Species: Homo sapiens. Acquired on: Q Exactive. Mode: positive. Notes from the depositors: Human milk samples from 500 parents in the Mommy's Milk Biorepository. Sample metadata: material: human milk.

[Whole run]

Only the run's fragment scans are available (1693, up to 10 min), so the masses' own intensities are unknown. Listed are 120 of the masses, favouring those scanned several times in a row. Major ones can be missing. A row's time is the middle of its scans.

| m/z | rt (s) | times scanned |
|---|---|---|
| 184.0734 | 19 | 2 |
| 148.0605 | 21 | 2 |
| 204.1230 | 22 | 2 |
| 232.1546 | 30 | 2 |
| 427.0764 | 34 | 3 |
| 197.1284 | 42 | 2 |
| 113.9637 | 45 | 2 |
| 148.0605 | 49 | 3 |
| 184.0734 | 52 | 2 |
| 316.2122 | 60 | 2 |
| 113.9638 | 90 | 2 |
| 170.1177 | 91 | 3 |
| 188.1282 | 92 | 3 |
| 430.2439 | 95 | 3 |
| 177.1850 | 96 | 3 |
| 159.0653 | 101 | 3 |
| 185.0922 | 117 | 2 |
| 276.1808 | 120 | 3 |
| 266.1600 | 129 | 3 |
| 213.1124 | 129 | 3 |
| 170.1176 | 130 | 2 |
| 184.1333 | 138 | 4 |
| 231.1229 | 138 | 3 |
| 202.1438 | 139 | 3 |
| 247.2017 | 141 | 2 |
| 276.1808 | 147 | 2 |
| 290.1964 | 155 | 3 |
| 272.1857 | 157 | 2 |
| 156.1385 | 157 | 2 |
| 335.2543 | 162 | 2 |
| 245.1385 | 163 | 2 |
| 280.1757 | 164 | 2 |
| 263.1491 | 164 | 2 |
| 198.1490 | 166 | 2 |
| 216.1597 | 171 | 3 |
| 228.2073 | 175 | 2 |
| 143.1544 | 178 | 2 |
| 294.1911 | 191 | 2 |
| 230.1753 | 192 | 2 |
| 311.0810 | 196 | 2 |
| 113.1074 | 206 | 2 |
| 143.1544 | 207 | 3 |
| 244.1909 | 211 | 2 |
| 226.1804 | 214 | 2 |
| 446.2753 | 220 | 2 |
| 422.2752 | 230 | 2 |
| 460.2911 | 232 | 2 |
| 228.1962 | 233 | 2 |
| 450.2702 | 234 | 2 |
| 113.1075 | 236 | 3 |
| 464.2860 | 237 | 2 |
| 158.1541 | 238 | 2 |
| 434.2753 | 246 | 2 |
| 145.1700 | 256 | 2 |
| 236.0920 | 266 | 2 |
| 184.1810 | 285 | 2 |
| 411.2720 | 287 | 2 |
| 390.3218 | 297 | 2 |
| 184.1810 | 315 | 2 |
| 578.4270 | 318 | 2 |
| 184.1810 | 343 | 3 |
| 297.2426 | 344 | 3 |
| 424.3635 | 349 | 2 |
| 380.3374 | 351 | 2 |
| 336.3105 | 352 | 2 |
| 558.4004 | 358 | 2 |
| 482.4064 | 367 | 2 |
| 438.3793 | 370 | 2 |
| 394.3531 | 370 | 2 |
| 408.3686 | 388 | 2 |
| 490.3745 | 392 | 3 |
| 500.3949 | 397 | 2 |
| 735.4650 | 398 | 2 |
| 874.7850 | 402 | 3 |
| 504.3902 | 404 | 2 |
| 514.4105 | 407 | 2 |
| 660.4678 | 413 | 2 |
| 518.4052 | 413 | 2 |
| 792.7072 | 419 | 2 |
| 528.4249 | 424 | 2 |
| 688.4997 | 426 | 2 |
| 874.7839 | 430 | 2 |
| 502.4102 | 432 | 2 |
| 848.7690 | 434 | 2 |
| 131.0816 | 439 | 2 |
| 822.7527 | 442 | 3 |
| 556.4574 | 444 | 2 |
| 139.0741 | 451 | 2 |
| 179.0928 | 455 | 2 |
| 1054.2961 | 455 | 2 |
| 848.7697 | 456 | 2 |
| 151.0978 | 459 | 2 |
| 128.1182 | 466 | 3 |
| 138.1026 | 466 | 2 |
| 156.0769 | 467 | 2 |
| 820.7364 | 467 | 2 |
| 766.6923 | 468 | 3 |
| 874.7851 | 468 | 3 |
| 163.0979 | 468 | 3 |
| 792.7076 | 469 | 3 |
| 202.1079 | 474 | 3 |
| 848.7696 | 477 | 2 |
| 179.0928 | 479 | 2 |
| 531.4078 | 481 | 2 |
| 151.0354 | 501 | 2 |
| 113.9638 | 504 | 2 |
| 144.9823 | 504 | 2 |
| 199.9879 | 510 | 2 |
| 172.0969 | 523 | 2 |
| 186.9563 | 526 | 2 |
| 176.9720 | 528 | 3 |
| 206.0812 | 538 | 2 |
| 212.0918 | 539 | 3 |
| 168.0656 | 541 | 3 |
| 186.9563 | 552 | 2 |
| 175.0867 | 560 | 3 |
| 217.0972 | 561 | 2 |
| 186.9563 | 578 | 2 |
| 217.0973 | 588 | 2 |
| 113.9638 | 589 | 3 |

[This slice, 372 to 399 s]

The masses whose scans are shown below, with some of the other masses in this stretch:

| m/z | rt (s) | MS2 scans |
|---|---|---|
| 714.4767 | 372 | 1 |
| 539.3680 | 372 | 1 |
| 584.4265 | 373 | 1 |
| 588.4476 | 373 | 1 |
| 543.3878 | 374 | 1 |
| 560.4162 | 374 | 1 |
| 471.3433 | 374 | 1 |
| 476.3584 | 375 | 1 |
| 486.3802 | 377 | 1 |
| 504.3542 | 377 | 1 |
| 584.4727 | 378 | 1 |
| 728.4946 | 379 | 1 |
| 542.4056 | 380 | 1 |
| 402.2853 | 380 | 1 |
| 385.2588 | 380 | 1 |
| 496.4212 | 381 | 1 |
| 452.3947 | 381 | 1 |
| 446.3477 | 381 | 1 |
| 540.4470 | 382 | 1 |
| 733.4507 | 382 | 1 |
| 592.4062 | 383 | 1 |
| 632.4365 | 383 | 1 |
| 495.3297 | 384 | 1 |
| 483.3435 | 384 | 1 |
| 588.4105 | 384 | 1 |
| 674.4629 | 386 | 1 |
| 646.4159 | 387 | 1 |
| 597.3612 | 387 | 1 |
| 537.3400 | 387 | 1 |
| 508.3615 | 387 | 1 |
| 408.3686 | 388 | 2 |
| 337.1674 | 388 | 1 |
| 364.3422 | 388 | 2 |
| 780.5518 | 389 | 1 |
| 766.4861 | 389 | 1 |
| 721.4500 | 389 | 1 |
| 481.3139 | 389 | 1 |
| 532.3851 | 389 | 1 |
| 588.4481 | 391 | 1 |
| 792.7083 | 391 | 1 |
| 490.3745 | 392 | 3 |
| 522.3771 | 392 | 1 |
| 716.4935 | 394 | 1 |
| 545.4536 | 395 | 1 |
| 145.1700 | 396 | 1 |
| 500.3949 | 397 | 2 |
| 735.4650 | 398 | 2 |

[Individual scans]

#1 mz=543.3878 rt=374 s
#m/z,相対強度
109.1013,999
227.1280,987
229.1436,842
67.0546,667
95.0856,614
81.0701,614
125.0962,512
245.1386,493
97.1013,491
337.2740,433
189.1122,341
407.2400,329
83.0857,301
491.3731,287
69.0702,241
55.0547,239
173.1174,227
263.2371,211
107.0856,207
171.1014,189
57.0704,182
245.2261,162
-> C30H55O8+; most likely C30H54O8 as [M+H]+. No structure assigned. A better scan would help confirm this. Confidence 0.80.
Peaks: 55.0547: C4H7+; 57.0704: C4H9+; 67.0546: C5H7+; 69.0702: C5H9+; 81.0701: C6H9+; 83.0857: C6H11+; 95.0856: C7H11+; 97.1013: C7H13+; 107.0856: C8H11+; 109.1013: C8H13+; 125.0962: C8H13O+; 171.1014: C9H15O3+; 173.1174: C9H17O3+; 189.1122: C9H17O4+; 227.1280: C12H19O4+; 229.1436: C12H21O4+; 245.1386: C12H21O5+; 245.2261: C18H29+; 263.2371: C18H31O+; 337.2740: C21H37O3+

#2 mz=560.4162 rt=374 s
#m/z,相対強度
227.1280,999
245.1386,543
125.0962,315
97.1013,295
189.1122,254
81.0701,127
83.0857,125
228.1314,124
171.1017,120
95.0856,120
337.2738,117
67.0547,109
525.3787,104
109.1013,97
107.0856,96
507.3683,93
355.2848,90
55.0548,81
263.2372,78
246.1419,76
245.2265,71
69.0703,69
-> Comes out with scan 1, and the two masses fit one molecule, C30H54O8, as [M+H]+ there and [M+NH4]+ here. That would make the ion C30H58NO8+.
Peaks: 55.0548: C4H7+; 67.0547: C5H7+; 69.0703: C5H9+; 81.0701: C6H9+; 83.0857: C6H11+; 95.0856: C7H11+; 97.1013: C7H13+; 107.0856: C8H11+; 109.1013: C8H13+; 125.0962: C8H13O+; 171.1017: C9H15O3+; 189.1122: C9H17O4+; 227.1280: C12H19O4+; 245.1386: C12H21O5+; 245.2265: C18H29+; 263.2372: C18H31O+; 337.2738: C21H37O3+; 355.2848: C21H39O4+; 507.3683: C30H51O6+; 525.3787: C30H53O7+

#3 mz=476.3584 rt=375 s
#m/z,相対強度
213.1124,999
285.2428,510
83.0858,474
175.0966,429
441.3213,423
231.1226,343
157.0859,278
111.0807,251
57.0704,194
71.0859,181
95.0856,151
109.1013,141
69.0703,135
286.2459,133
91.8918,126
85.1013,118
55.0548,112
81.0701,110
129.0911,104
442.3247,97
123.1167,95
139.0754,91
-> Ion formula probably C25H50NO7+.
Peaks: 55.0548: C4H7+; 57.0704: C4H9+; 69.0703: C5H9+; 71.0859: C5H11+; 81.0701: C6H9+; 83.0858: C6H11+; 85.1013: C6H13+; 95.0856: C7H11+; 109.1013: C8H13+; 111.0807: C7H11O+; 123.1167: C9H15+; 129.0911: C7H13O2+; 139.0754: C8H11O2+; 157.0859: C8H13O3+; 175.0966: C8H15O4+; 213.1124: C11H17O4+; 231.1226: C11H19O5+; 285.2428: C17H33O3+; 441.3213: C25H45O6+

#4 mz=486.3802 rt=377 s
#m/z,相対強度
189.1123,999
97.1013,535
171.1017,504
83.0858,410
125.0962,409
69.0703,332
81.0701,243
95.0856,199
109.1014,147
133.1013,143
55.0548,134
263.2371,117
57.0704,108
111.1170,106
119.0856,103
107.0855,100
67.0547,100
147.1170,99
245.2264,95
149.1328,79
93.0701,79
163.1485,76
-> C27H52NO6+; most likely C27H48O6 as [M+NH4]+. No structure assigned. Confidence 0.93.
Peaks: 55.0548: C4H7+; 57.0704: C4H9+; 67.0547: C5H7+; 69.0703: C5H9+; 81.0701: C6H9+; 83.0858: C6H11+; 93.0701: C7H9+; 95.0856: C7H11+; 97.1013: C7H13+; 107.0855: C8H11+; 109.1014: C8H13+; 111.1170: C8H15+; 119.0856: C9H11+; 125.0962: C8H13O+; 133.1013: C10H13+; 147.1170: C11H15+; 149.1328: C11H17+; 163.1485: C12H19+; 171.1017: C9H15O3+; 189.1123: C9H17O4+; 245.2264: C18H29+; 263.2371: C18H31O+

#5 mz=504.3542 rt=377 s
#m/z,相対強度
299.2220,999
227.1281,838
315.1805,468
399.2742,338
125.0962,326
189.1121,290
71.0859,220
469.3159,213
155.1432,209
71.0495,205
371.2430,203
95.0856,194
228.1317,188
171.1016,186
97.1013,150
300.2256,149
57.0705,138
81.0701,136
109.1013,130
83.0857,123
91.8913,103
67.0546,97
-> Ion formula probably C26H50NO8+.
Peaks: 57.0705: C4H9+; 67.0546: C5H7+; 71.0495: C4H7O+; 71.0859: C5H11+; 81.0701: C6H9+; 83.0857: C6H11+; 95.0856: C7H11+; 97.1013: C7H13+; 109.1013: C8H13+; 125.0962: C8H13O+; 155.1432: C10H19O+; 171.1016: C9H15O3+; 189.1121: C9H17O4+; 227.1281: C12H19O4+; 299.2220: C17H31O4+; 315.1805: C16H27O6+; 371.2430: C20H35O6+; 399.2742: C22H39O6+; 469.3159: C26H45O7+

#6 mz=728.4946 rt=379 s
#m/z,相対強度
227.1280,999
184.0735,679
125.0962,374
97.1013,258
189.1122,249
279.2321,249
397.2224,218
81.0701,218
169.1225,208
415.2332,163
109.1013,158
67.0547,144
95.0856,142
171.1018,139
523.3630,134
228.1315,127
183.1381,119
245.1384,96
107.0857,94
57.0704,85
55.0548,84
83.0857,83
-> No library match. No formula scored well. By mass alone: 171.1018 C9H15O3+, 169.1225 C10H17O2+, 125.0962 C8H13O+, 109.1013 C8H13+, 107.0857 C8H11+, 97.1013 C7H13+, 95.0856 C7H11+, 83.0857 C6H11+, 81.0701 C6H9+, 67.0547 C5H7+.

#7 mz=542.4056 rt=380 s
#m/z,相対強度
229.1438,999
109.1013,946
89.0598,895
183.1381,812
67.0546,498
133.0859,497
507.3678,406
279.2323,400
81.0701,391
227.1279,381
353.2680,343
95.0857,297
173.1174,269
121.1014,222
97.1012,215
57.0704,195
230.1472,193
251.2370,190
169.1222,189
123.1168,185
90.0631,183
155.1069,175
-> C30H56NO7+; most likely C30H52O7 as [M+NH4]+. No structure assigned. Confidence 0.95.
Peaks: 57.0704: C4H9+; 67.0546: C5H7+; 81.0701: C6H9+; 95.0857: C7H11+; 97.1012: C7H13+; 109.1013: C8H13+; 121.1014: C9H13+; 123.1168: C9H15+; 155.1069: C9H15O2+; 169.1222: C10H17O2+; 173.1174: C9H17O3+; 183.1381: C11H19O2+; 227.1279: C12H19O4+; 229.1438: C12H21O4+; 251.2370: C17H31O+; 279.2323: C18H31O2+; 353.2680: C21H37O4+; 507.3678: C30H51O6+

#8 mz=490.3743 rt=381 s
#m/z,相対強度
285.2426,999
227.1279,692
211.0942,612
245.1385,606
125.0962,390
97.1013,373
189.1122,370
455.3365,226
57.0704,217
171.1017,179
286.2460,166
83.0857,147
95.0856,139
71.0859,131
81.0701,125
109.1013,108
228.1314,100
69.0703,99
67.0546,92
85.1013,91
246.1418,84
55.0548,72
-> Ion formula probably C26H52NO7+.
Peaks: 55.0548: C4H7+; 57.0704: C4H9+; 67.0546: C5H7+; 69.0703: C5H9+; 71.0859: C5H11+; 81.0701: C6H9+; 83.0857: C6H11+; 85.1013: C6H13+; 95.0856: C7H11+; 97.1013: C7H13+; 109.1013: C8H13+; 125.0962: C8H13O+; 171.1017: C9H15O3+; 189.1122: C9H17O4+; 227.1279: C12H19O4+; 245.1385: C12H21O5+; 285.2426: C17H33O3+; 455.3365: C26H47O6+

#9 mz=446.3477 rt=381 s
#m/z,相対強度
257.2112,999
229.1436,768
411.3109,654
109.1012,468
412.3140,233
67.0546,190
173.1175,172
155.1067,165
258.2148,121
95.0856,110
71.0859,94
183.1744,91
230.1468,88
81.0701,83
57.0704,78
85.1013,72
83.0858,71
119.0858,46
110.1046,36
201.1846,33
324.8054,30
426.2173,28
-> Ion formula probably C24H48NO6+.
Peaks: 57.0704: C4H9+; 67.0546: C5H7+; 71.0859: C5H11+; 81.0701: C6H9+; 83.0858: C6H11+; 85.1013: C6H13+; 95.0856: C7H11+; 109.1012: C8H13+; 119.0858: C9H11+; 155.1067: C9H15O2+; 173.1175: C9H17O3+; 183.1744: C12H23O+; 229.1436: C12H21O4+; 257.2112: C15H29O3+; 411.3109: C24H43O5+

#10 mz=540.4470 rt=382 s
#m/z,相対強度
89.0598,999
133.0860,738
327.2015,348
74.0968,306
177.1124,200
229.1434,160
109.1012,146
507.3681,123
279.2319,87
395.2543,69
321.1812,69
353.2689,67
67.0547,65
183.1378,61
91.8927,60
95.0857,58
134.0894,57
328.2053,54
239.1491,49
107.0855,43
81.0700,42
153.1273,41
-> Composition C28H62NO8+; not identified further. Confidence 0.94. Class: Organooxygen compounds.
Peaks: 67.0547: C5H7+; 81.0700: C6H9+; 95.0857: C7H11+; 107.0855: C8H11+; 109.1012: C8H13+; 153.1273: C10H17O+; 183.1378: C11H19O2+; 229.1434: C12H21O4+; 239.1491: C10H23O6+; 279.2319: C18H31O2+; 327.2015: C14H31O8+

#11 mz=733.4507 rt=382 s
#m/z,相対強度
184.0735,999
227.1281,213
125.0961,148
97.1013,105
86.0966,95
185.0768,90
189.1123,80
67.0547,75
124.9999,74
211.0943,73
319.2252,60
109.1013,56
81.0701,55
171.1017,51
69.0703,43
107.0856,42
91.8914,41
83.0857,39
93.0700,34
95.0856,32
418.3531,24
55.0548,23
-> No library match. No formula scored well. By mass alone: 171.1017 C9H15O3+, 125.0961 C8H13O+, 109.1013 C8H13+, 97.1013 C7H13+, 86.0966 C5H12N+, 81.0701 C6H9+, 67.0547 C5H7+.

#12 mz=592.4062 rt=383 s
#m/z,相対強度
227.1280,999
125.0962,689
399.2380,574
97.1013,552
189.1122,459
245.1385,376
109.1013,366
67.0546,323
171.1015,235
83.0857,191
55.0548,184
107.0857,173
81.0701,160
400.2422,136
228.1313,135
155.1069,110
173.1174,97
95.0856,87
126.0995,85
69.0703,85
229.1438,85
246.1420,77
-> C30H58NO10+; most likely C30H54O10 as [M+NH4]+. No structure assigned. Confidence 0.93.
Peaks: 55.0548: C4H7+; 67.0546: C5H7+; 69.0703: C5H9+; 81.0701: C6H9+; 83.0857: C6H11+; 95.0856: C7H11+; 97.1013: C7H13+; 107.0857: C8H11+; 109.1013: C8H13+; 125.0962: C8H13O+; 155.1069: C9H15O2+; 171.1015: C9H15O3+; 173.1174: C9H17O3+; 189.1122: C9H17O4+; 227.1280: C12H19O4+; 229.1438: C12H21O4+; 245.1385: C12H21O5+

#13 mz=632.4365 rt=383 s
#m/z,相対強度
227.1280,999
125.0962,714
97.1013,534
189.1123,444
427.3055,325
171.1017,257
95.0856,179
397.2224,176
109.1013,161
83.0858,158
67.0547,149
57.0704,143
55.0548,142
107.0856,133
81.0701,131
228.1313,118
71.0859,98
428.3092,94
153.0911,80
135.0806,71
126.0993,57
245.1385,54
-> Ion formula probably C33H62NO10+.
Peaks: 55.0548: C4H7+; 57.0704: C4H9+; 67.0547: C5H7+; 71.0859: C5H11+; 81.0701: C6H9+; 83.0858: C6H11+; 95.0856: C7H11+; 97.1013: C7H13+; 107.0856: C8H11+; 109.1013: C8H13+; 125.0962: C8H13O+; 135.0806: C9H11O+; 153.0911: C9H13O2+; 171.1017: C9H15O3+; 189.1123: C9H17O4+; 227.1280: C12H19O4+; 245.1385: C12H21O5+; 427.3055: C24H43O6+

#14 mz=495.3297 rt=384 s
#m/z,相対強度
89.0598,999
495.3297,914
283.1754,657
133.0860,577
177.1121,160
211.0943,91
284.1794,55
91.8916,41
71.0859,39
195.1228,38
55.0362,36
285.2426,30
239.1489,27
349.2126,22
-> Ion formula probably C26H48NaO7+.
Peaks: 211.0943: C9H16NaO4+; 283.1754: C12H27O7+; 495.3297: precursor

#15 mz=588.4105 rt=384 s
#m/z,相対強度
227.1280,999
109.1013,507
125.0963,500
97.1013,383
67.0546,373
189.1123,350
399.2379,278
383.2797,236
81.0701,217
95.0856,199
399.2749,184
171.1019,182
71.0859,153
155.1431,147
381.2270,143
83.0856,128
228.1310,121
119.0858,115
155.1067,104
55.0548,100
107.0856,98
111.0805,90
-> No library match. Tentative formulas, best first: C31H58NO9+, score 0.59. Under C31H58NO9+: peaks explained: 399.2749 C22H39O6+, 399.2379 C21H35O7+, 383.2797 C22H39O5+, 227.1280 C12H19O4+, 189.1123 C9H17O4+, 171.1019 C9H15O3+, 155.1431 C10H19O+, 155.1067 C9H15O2+, 125.0963 C8H13O+, 119.0858 C9H11+, 111.0805 C7H11O+, 109.1013 C8H13+, 107.0856 C8H11+, 97.1013 C7H13+, 95.0856 C7H11+, 83.0856 C6H11+, 81.0701 C6H9+, 71.0859 C5H11+, 67.0546 C5H7+, 55.0548 C4H7+.

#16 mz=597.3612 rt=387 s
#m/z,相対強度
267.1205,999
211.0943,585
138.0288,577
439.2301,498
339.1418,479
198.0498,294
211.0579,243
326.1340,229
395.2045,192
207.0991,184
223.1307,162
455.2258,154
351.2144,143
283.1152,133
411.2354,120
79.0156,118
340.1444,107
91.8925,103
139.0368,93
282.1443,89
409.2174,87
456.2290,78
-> Comes out with scan 12, and together they fit one molecule, C30H54O10, as [M+NH4]+ there and [M+Na]+ here. The ion is then C30H54NaO10+.
Peaks: 79.0156: C3H4NaO+; 139.0368: C5H8NaO3+; 207.0991: C10H16NaO3+; 211.0579: C8H12NaO5+; 211.0943: C9H16NaO4+; 223.1307: C11H20NaO3+; 267.1205: C12H20NaO5+; 283.1152: C12H20NaO6+; 339.1418: C15H24NaO7+; 351.2144: C18H32NaO5+; 395.2045: C19H32NaO7+; 411.2354: C20H36NaO7+; 439.2301: C21H36NaO8+; 455.2258: C21H36NaO9+

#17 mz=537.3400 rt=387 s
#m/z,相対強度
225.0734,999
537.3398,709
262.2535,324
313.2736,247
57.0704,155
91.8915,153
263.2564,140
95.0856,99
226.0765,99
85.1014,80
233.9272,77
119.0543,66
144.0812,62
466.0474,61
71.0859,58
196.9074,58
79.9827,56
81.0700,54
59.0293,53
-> Ion formula probably C28H50NaO8+.
Peaks: 57.0704: C4H9+; 71.0859: C5H11+; 81.0700: C6H9+; 85.1014: C6H13+; 95.0856: C7H11+; 225.0734: C9H14NaO5+; 313.2736: C19H37O3+; 537.3398: precursor

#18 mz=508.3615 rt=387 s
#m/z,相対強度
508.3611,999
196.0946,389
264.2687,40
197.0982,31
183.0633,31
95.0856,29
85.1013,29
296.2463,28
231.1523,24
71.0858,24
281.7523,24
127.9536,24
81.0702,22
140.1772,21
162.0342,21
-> Ion formula probably C27H51NNaO6+. A better scan would help confirm this. Confidence 0.71.
Peaks: 71.0858: C5H11+; 81.0702: C6H9+; 85.1013: C6H13+; 95.0856: C7H11+; 183.0633: C7H12NaO4+; 196.0946: C8H15NNaO3+; 264.2687: C18H34N+; 508.3611: precursor

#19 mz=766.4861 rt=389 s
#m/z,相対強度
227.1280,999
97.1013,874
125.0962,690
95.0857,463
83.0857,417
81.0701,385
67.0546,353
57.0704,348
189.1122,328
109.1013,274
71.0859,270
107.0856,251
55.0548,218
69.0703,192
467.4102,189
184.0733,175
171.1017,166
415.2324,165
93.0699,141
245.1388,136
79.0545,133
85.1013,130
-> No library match. No formula scored well. By mass alone: 171.1017 C9H15O3+, 125.0962 C8H13O+, 109.1013 C8H13+, 107.0856 C8H11+, 97.1013 C7H13+, 95.0857 C7H11+, 93.0699 C7H9+, 85.1013 C6H13+, 83.0857 C6H11+, 81.0701 C6H9+, 79.0545 C6H7+, 71.0859 C5H11+, 69.0703 C5H9+, 67.0546 C5H7+, 57.0704 C4H9+, 55.0548 C4H7+.

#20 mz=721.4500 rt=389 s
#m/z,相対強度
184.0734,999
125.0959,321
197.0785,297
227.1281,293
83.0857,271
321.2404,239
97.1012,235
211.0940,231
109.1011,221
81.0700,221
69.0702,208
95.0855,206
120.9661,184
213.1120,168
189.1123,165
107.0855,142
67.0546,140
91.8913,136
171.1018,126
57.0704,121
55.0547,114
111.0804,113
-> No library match. Tentative formulas, best first: C38H66NaO11+, score 0.11. By mass alone: 171.1018 C9H15O3+, 125.0959 C8H13O+, 111.0804 C7H11O+, 109.1011 C8H13+, 107.0855 C8H11+, 97.1012 C7H13+, 95.0855 C7H11+, 83.0857 C6H11+, 81.0700 C6H9+, 69.0702 C5H9+, 67.0546 C5H7+, 57.0704 C4H9+, 55.0547 C4H7+.

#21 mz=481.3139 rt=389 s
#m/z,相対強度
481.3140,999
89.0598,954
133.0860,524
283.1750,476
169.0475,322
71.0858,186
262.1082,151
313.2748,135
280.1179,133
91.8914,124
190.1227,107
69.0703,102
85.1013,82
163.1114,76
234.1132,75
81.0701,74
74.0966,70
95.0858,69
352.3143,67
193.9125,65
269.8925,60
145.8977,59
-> C25H46NaO7+; most likely C25H46O7 as [M+Na]+. No structure assigned. Another ion of the same compound would help confirm this. Confidence 0.93.
Peaks: 69.0703: C5H9+; 71.0858: C5H11+; 81.0701: C6H9+; 85.1013: C6H13+; 95.0858: C7H11+; 163.1114: C11H15O+; 169.0475: C6H10NaO4+; 283.1750: C12H27O7+; 313.2748: C19H37O3+; 481.3140: precursor

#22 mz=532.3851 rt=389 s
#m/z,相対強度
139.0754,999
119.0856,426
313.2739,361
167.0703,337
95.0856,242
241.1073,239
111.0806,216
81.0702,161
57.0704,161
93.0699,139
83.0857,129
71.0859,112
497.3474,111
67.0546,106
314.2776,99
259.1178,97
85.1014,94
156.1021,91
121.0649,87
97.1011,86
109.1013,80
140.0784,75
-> Ion formula probably C28H54NO8+.
Peaks: 57.0704: C4H9+; 67.0546: C5H7+; 71.0859: C5H11+; 81.0702: C6H9+; 83.0857: C6H11+; 85.1014: C6H13+; 93.0699: C7H9+; 95.0856: C7H11+; 97.1011: C7H13+; 109.1013: C8H13+; 111.0806: C7H11O+; 119.0856: C9H11+; 121.0649: C8H9O+; 139.0754: C8H11O2+; 156.1021: C8H14NO2+; 167.0703: C9H11O3+; 241.1073: C12H17O5+; 259.1178: C12H19O6+; 313.2739: C19H37O3+; 497.3474: C28H49O7+

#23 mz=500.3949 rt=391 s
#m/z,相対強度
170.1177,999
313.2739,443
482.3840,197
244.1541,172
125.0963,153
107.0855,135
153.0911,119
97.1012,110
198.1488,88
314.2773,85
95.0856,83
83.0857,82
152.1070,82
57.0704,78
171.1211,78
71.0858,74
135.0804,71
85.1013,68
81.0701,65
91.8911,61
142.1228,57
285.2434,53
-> C28H54NO6+; most likely C28H53NO6 as [M+H]+. No structure assigned. Confidence 0.97. Class: Glycerolipids.
Peaks: 57.0704: C4H9+; 71.0858: C5H11+; 81.0701: C6H9+; 83.0857: C6H11+; 85.1013: C6H13+; 95.0856: C7H11+; 97.1012: C7H13+; 107.0855: C8H11+; 125.0963: C8H13O+; 135.0804: C9H11O+; 142.1228: C8H16NO+; 152.1070: C9H14NO+; 153.0911: C9H13O2+; 170.1177: C9H16NO2+; 198.1488: C11H20NO2+; 244.1541: C12H22NO4+; 285.2434: C17H33O3+; 313.2739: C19H37O3+; 482.3840: C28H52NO5+

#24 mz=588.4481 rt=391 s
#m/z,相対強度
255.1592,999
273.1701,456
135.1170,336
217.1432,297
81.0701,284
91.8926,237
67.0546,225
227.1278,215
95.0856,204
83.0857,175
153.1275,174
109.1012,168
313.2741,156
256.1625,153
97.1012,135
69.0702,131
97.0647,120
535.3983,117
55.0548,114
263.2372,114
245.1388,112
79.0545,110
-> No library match. Tentative formulas, best first: C32H62NO8+, score 0.52. Under C32H62NO8+: peaks explained: 535.3983 C32H55O6+, 313.2741 C19H37O3+, 273.1701 C14H25O5+, 263.2372 C18H31O+, 255.1592 C14H23O4+, 245.1388 C12H21O5+, 227.1278 C12H19O4+, 217.1432 C11H21O4+, 153.1275 C10H17O+, 135.1170 C10H15+, 109.1012 C8H13+, 97.1012 C7H13+, 97.0647 C6H9O+, 95.0856 C7H11+, 83.0857 C6H11+, 81.0701 C6H9+, 79.0545 C6H7+, 69.0702 C5H9+, 67.0546 C5H7+, 55.0548 C4H7+.

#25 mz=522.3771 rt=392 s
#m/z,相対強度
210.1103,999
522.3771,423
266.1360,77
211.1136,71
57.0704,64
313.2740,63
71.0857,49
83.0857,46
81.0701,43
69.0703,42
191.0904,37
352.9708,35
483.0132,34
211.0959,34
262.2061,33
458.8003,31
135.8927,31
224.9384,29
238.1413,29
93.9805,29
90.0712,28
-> Comes out with scan 23, and together they fit one molecule, C28H53NO6, as [M+H]+ there and [M+Na]+ here. The ion is then C28H53NNaO6+.
Peaks: 57.0704: C4H9+; 69.0703: C5H9+; 71.0857: C5H11+; 81.0701: C6H9+; 83.0857: C6H11+; 210.1103: C9H17NNaO3+; 266.1360: C12H21NNaO4+; 313.2740: C19H37O3+; 522.3771: precursor

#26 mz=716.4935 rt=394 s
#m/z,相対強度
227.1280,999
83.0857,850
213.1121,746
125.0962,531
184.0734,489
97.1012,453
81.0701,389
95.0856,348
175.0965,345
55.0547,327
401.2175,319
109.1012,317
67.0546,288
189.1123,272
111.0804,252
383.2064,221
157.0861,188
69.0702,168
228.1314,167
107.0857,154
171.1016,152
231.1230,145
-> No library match. Tentative formulas, best first: C38H70NO11+, score 0.12. By mass alone: 171.1016 C9H15O3+, 157.0861 C8H13O3+, 125.0962 C8H13O+, 111.0804 C7H11O+, 109.1012 C8H13+, 107.0857 C8H11+, 97.1012 C7H13+, 95.0856 C7H11+, 83.0857 C6H11+, 81.0701 C6H9+, 69.0702 C5H9+, 67.0546 C5H7+, 55.0547 C4H7+.

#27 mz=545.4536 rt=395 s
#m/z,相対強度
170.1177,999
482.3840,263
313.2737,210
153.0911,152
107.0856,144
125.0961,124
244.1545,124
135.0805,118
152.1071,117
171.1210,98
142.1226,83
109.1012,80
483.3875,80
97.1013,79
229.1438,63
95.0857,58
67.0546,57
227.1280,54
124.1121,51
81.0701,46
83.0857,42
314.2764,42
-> C30H61N2O6+; most likely C30H57NO6 as [M+NH4]+. No structure assigned. Confidence 0.95. Class: Glycerolipids.
Peaks: 67.0546: C5H7+; 81.0701: C6H9+; 83.0857: C6H11+; 95.0857: C7H11+; 97.1013: C7H13+; 107.0856: C8H11+; 109.1012: C8H13+; 124.1121: C8H14N+; 125.0961: C8H13O+; 135.0805: C9H11O+; 142.1226: C8H16NO+; 152.1071: C9H14NO+; 153.0911: C9H13O2+; 170.1177: C9H16NO2+; 227.1280: C12H19O4+; 229.1438: C12H21O4+; 244.1545: C12H22NO4+; 313.2737: C19H37O3+; 482.3840: C28H52NO5+
Ranked candidates for C30H57NO6 [M+NH4]+: CCCCCCCCCCCCCCCCCC(=O)OC(CO)COC(=O)CCCCCCCC(N)=O (in silico), p=0.09; CCCCCCCCCCCCCCCCCC(=O)OCC(CO)OC(=O)CCCCCCCC(N)=O (in silico), p=0.06; none of these, p=0.85

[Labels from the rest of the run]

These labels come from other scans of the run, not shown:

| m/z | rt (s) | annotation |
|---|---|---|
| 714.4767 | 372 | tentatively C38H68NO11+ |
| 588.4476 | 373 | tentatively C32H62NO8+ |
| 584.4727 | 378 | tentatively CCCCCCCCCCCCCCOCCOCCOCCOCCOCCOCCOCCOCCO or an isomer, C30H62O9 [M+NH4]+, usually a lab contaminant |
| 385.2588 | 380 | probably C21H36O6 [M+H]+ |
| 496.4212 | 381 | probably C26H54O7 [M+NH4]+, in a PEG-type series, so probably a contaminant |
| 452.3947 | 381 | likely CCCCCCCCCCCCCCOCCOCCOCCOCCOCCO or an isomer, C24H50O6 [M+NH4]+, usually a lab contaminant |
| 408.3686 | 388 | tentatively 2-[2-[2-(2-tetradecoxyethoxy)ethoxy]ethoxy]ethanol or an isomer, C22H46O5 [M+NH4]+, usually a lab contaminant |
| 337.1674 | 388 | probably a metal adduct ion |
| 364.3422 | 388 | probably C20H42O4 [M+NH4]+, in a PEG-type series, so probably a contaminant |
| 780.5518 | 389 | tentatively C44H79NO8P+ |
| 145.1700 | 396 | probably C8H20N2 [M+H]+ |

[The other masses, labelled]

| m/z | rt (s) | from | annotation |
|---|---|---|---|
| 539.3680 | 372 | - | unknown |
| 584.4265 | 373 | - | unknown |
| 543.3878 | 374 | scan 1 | probably C30H54O8 [M+H]+ |
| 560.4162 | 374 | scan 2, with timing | probably [M+NH4]+ of the molecule that gives 543.3878 (C30H54O8) |
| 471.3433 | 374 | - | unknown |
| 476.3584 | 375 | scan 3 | tentatively C25H50NO7+ |
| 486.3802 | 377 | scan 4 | probably C27H48O6 [M+NH4]+ |
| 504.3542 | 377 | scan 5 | tentatively C26H50NO8+ |
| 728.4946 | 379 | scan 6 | unknown |
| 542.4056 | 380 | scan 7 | probably C30H52O7 [M+NH4]+ |
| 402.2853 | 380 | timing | probably [M+NH4]+ of the molecule that gives 385.2588 (C21H36O6) |
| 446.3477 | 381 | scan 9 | tentatively C24H48NO6+ |
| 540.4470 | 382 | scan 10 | C28H62NO8+, in a PEG-type series, so probably a contaminant |
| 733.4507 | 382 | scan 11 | unknown |
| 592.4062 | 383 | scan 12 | probably C30H54O10 [M+NH4]+ |
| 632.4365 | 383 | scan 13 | tentatively C33H62NO10+ |
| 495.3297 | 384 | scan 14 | tentatively C26H48NaO7+ |
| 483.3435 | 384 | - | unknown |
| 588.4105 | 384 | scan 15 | unknown |
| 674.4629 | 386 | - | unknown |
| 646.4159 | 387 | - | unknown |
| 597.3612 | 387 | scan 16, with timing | probably [M+Na]+ of the molecule that gives 592.4062 (C30H54O10) |
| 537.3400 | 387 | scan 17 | tentatively C28H50NaO8+ |
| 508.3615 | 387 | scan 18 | tentatively C27H51NNaO6+ |
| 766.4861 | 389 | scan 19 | unknown |
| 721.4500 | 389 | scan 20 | unknown |
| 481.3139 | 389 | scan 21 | probably C25H46O7 [M+Na]+ |
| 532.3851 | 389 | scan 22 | tentatively C28H54NO8+ |
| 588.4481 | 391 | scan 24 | unknown |
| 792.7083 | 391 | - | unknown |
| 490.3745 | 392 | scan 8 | tentatively C26H52NO7+ |
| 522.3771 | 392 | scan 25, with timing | probably [M+Na]+ of the molecule that gives 500.3949 (C28H53NO6) |
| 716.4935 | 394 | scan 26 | unknown |
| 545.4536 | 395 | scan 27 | probably C30H57NO6 [M+NH4]+ |
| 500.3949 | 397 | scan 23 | probably C28H53NO6 [M+H]+ |
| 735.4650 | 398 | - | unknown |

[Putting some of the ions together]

- At 374 s, 2 masses probably come from one molecule, C30H54O8: 543.3878 [M+H]+ and 560.4162 [M+NH4]+.
- At 380 s, 2 masses probably come from one molecule, C21H36O6: 385.2588 [M+H]+ and 402.2853 [M+NH4]+.
- At 383 s, 2 masses probably come from one molecule, C30H54O10: 592.4062 [M+NH4]+ and 597.3612 [M+Na]+.
- At 397 s, 2 masses probably come from one molecule, C28H53NO6: 500.3949 [M+H]+ and 522.3771 [M+Na]+.